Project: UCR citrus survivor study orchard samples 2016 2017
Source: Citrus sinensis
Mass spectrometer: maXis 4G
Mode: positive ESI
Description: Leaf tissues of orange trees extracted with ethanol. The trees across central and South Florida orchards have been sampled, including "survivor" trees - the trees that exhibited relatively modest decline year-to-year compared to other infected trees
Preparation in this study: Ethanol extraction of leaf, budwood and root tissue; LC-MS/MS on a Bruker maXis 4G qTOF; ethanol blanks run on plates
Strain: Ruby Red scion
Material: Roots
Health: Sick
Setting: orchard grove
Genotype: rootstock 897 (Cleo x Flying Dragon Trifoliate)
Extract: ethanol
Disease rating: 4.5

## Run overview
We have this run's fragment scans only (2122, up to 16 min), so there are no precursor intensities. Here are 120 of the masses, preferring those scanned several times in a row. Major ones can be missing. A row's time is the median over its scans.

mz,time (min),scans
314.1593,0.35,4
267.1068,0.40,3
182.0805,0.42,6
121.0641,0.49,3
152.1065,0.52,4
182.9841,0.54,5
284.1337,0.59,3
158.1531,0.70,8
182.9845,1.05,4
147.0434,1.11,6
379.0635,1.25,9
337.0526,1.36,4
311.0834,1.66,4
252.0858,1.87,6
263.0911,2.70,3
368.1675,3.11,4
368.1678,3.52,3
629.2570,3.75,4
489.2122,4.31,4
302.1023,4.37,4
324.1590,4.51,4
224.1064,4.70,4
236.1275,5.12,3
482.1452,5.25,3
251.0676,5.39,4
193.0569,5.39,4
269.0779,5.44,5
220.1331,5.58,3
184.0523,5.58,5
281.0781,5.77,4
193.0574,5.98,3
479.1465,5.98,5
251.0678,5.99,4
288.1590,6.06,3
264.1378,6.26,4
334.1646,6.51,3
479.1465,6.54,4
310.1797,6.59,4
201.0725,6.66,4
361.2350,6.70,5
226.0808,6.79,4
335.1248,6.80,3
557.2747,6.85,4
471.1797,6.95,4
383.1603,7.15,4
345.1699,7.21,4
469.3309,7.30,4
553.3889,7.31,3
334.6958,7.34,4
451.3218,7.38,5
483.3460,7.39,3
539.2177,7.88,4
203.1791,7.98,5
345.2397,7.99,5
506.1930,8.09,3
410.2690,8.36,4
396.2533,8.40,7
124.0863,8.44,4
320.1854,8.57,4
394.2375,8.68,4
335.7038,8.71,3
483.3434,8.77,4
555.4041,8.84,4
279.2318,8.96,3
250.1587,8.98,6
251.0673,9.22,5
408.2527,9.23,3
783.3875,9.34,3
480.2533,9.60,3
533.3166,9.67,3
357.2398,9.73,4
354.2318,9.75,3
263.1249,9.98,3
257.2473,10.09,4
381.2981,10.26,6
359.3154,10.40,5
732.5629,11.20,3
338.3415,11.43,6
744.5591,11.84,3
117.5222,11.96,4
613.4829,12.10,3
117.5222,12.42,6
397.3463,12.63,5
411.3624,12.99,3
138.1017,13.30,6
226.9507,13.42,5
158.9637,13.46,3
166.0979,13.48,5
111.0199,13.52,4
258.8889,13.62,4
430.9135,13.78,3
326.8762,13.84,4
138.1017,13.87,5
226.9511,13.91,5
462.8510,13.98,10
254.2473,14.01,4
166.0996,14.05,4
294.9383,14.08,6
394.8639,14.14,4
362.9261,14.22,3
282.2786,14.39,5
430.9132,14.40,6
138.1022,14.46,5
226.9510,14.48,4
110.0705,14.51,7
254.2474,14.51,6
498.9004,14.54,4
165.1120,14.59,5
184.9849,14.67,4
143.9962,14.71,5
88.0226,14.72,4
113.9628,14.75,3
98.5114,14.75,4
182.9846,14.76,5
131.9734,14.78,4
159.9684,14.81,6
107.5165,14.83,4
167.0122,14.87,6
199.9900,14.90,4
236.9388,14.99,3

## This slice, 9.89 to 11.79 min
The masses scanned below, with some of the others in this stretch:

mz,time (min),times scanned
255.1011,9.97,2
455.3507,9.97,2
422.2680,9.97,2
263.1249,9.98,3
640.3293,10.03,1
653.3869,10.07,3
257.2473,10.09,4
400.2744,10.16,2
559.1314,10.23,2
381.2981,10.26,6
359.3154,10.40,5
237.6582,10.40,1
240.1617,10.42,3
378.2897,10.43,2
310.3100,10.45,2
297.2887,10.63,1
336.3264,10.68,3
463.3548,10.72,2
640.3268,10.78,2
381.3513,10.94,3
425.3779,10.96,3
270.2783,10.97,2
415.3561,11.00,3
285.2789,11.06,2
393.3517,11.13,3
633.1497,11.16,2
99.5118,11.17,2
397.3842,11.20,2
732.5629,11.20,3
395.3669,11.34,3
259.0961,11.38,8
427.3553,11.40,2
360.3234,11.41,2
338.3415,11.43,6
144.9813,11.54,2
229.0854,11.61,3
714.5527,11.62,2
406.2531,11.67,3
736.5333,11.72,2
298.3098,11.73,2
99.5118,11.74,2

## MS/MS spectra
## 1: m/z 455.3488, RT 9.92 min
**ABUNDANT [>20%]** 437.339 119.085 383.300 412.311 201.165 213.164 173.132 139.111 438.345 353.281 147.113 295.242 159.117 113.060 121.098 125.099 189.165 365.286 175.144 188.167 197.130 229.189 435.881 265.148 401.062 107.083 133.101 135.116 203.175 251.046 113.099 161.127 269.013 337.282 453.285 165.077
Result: Losses from the precursor: H2O to 437.339. Small ions: 173.132 C13H17+, 135.116 C10H15+, 133.101 C10H13+.

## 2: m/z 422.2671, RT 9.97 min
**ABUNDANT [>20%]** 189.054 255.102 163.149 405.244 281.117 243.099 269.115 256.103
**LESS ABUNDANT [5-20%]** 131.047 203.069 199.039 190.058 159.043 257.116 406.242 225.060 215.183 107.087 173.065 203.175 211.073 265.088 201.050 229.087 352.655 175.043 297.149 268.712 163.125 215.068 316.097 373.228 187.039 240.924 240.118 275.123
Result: Small ions: 163.149 C12H19+. Tentative formulas, best first: C27H36NO3+, score 0.46.

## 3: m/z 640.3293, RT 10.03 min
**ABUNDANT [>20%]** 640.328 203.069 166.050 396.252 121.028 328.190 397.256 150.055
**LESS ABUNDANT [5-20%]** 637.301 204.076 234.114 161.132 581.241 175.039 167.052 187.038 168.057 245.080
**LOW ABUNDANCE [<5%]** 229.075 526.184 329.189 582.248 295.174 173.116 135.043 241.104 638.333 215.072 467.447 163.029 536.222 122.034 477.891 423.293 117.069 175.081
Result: Small ions: 161.132 C12H17+. Tentative formulas, best first: C36H50NO7S+, score 0.14.

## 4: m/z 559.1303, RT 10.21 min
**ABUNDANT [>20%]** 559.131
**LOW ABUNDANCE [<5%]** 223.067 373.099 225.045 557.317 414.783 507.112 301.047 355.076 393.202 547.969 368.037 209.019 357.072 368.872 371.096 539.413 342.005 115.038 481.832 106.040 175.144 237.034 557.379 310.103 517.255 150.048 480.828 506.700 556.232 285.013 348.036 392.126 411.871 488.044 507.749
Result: Tentative formulas, best first: C27H29O9P2+, score 0.11.

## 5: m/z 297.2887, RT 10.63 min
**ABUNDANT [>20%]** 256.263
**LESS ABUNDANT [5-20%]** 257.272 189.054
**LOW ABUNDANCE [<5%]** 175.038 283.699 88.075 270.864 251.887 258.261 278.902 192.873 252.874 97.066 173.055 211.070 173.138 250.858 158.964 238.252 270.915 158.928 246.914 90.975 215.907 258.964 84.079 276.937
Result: Ion formula probably C18H37N2O+. This scan alone may not settle the call. Confidence 0.69.
Annotated peaks: 88.075 C4H10NO+ | 256.263 C16H34NO+ (C2H3N lost)

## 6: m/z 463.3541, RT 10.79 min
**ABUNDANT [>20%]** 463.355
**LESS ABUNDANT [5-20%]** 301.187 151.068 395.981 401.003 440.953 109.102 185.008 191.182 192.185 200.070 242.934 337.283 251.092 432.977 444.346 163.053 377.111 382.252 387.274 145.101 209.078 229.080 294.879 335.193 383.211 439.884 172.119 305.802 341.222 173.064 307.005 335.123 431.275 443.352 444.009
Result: Ion formula probably C30H48NaO2+. This ion alone may not settle the call.

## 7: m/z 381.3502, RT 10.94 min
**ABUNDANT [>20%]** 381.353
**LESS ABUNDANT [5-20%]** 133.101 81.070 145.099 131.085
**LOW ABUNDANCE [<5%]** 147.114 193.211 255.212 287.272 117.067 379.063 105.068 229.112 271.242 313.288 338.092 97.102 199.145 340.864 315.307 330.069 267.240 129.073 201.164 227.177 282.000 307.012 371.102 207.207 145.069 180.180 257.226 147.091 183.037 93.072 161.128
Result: Ion formula probably C28H45+. This scan alone may not settle the call.

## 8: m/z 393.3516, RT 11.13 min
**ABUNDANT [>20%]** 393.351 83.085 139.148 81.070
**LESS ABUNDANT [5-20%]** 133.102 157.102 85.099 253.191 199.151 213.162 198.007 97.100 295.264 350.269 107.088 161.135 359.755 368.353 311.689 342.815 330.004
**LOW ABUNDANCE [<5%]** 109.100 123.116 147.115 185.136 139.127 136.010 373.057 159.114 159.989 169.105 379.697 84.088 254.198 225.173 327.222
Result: Tentative formulas, best first: C29H45+, score 0.64. Under C29H45+: peaks explained: 213.162 C16H21+, 147.115 C11H15+, 139.148 C10H19+, 133.102 C10H13+, 123.116 C9H15+, 109.100 C8H13+, 97.100 C7H13+, 83.085 C6H11+, 81.070 C6H9+.

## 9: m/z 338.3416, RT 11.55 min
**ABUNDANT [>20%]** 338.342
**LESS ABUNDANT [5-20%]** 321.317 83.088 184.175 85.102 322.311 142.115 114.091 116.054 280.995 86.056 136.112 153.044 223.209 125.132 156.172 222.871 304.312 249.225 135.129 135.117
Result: Ion formula probably C22H44NO+.

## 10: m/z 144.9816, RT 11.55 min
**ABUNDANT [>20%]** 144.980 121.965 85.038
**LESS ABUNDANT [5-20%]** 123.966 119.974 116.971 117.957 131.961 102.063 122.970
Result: Reads as inorganic or metal-containing ion. Confidence 0.80.

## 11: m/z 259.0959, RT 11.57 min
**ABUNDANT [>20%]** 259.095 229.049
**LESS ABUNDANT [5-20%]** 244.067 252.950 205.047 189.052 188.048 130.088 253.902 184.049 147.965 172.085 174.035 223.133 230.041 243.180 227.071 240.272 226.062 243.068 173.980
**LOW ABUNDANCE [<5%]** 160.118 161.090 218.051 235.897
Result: Ion formula probably C15H15O4+.

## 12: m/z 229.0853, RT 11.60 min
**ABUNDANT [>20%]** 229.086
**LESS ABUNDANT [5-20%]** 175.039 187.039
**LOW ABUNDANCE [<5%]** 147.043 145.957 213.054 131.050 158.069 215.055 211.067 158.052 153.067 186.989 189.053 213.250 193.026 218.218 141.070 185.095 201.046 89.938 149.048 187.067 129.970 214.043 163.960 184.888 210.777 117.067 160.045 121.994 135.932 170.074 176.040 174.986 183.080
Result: Likely formula C14H12O3 ([M+H]+, ion C14H13O3+). Confidence 0.78. Likely class: Coumarins and derivatives.
Annotated peaks: 141.070 C11H9+ (C3H4O3 lost) | 147.043 C9H7O2+ (C5H6O lost) | 175.039 C10H7O3+ (C4H6 lost) | 183.080 C13H11O+ (CH2O2 lost) | 185.095 C13H13O+ (CO2 lost) | 187.039 C11H7O3+ (C3H6 lost) | 189.053 C11H9O3+ (C3H4 lost) | 213.054 C13H9O3+ (CH4 lost) | 229.086 C14H13O3+ precursor

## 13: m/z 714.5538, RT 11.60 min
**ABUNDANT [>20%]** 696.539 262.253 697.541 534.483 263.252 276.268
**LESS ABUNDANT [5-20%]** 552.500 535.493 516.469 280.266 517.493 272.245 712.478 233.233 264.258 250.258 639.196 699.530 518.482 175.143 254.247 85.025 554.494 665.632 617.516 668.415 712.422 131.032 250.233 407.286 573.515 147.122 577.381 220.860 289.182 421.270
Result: Likely the lipid HexCer 34:2;O3 (C40H75NO9, [M+H]+). Confidence 0.74.
Annotated peaks: 131.032 C5H7O4+ | 254.247 C16H32NO+ | 262.253 C18H32N+ | 276.268 C19H34N+ | 517.493 C35H65O2+ (C5H11NO7 lost) | 534.483 C34H64NO3+ (C6H12O6 lost) | 552.500 C34H66NO4+ (C6H10O5 lost) | 554.494 C37H64NO2+ | 617.516 C39H69O5+ | 696.539 C40H74NO8+ (H2O lost)

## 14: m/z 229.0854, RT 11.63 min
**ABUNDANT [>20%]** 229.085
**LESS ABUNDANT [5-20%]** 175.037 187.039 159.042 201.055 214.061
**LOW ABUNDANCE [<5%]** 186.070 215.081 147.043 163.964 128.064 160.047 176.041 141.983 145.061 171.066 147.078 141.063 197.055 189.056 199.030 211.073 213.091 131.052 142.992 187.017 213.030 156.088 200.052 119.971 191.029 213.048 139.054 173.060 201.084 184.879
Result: Likely formula C14H12O3 ([M+H]+, ion C14H13O3+). Confidence 0.77. Likely class: Coumarins and derivatives.
Structure candidates, most likely first: Marmesin, CC(C)(O)C1Cc2cc3ccc(=O)oc3cc2O1 as [M+H-H2O]+ (7%) | 2-prop-1-en-2-yl-2,3-dihydrofuro[2,3-g]chromen-6-one, C=C(C)C1Cc2cc3oc(=O)ccc3cc2O1 as [M+H]+ (3%) | other (90%)
Annotated peaks: 139.054 C11H7+ (C3H6O3 lost) | 147.043 C9H7O2+ (C5H6O lost) | 159.042 C10H7O2+ (C4H6O lost) | 173.060 C11H9O2+ (C3H4O lost) | 175.037 C10H7O3+ (C4H6 lost) | 187.039 C11H7O3+ (C3H6 lost) | 201.055 C12H9O3+ (C2H4 lost) | 211.073 C14H11O2+ (H2O lost) | 229.085 C14H13O3+ precursor

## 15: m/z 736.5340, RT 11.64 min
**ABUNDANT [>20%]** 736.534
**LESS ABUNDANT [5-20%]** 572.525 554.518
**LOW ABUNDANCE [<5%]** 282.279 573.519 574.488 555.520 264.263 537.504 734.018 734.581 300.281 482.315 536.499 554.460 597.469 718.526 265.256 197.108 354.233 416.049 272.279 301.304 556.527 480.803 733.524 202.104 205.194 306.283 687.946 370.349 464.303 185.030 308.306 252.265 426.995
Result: Ion formula probably C40H75NNaO9+. This scan alone may not settle the call. Confidence 0.71.
Annotated peaks: 185.030 C4H9O8+ | 202.104 C7H17NNaO4+ | 205.194 C15H25+ | 282.279 C18H36NO+ | 537.504 C38H65O+ | 556.527 C34H70NO4+ (C6H5NaO5 lost) | 572.525 C34H70NO5+ (C6H5NaO4 lost) | 718.526 C40H73NNaO8+ (H2O lost) | 736.534 C40H75NNaO9+ precursor

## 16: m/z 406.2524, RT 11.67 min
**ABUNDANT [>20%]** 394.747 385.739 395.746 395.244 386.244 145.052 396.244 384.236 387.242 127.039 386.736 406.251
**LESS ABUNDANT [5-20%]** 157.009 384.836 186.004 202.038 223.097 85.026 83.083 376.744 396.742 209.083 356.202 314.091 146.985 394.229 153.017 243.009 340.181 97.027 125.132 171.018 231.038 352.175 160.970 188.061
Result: Losses from the precursor: HF to 386.244. Small ions: 125.132 C9H17+.

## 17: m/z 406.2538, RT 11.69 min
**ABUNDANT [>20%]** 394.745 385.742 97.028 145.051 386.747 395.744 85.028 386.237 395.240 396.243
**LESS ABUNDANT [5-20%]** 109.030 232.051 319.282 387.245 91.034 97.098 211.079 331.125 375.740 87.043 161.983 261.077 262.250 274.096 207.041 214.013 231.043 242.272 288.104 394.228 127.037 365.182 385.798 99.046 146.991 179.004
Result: Small ions: 87.043 C4H7O2+, 85.028 C4H5O2+.

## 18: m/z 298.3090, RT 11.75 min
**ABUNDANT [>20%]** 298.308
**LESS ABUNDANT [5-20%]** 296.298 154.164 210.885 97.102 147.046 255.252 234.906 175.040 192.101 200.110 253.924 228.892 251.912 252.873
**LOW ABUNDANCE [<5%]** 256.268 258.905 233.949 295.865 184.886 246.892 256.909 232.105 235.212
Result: Ion formula probably C19H40NO+. This scan alone may not settle the call.

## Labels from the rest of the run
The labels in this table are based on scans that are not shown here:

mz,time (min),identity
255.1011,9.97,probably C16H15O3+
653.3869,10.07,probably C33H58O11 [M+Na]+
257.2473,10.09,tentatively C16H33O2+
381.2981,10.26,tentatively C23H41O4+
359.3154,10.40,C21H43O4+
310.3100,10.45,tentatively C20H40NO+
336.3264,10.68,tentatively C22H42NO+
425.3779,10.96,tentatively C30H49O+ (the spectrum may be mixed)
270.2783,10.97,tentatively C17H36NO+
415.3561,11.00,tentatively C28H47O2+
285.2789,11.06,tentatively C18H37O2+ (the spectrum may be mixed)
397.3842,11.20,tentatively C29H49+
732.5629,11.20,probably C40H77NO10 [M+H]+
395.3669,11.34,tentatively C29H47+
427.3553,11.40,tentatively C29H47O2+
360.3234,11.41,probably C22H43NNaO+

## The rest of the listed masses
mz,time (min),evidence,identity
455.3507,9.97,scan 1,unassigned
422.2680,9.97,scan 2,unassigned
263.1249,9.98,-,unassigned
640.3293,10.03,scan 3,unassigned
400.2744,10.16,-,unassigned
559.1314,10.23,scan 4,unassigned
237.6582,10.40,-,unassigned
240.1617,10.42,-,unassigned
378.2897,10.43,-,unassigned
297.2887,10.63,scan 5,tentatively C18H37N2O+
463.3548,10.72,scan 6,tentatively C30H48NaO2+
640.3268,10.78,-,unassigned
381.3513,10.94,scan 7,tentatively C28H45+
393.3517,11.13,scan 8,unassigned
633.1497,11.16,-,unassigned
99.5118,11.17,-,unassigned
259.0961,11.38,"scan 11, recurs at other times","tentatively C15H15O4+ (perhaps background, or a peak's tail)"
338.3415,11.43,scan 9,tentatively C22H44NO+
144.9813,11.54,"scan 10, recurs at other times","probably an inorganic or metal-containing ion (perhaps background, or a peak's tail)"
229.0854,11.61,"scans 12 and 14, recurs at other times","probably C14H12O3 [M+H]+ (perhaps background, or a peak's tail)"
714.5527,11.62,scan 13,"likely HexCer 34:2;O3, C40H75NO9 [M+H]+"
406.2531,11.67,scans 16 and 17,unassigned
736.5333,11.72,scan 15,tentatively C40H75NNaO9+
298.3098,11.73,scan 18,tentatively C19H40NO+
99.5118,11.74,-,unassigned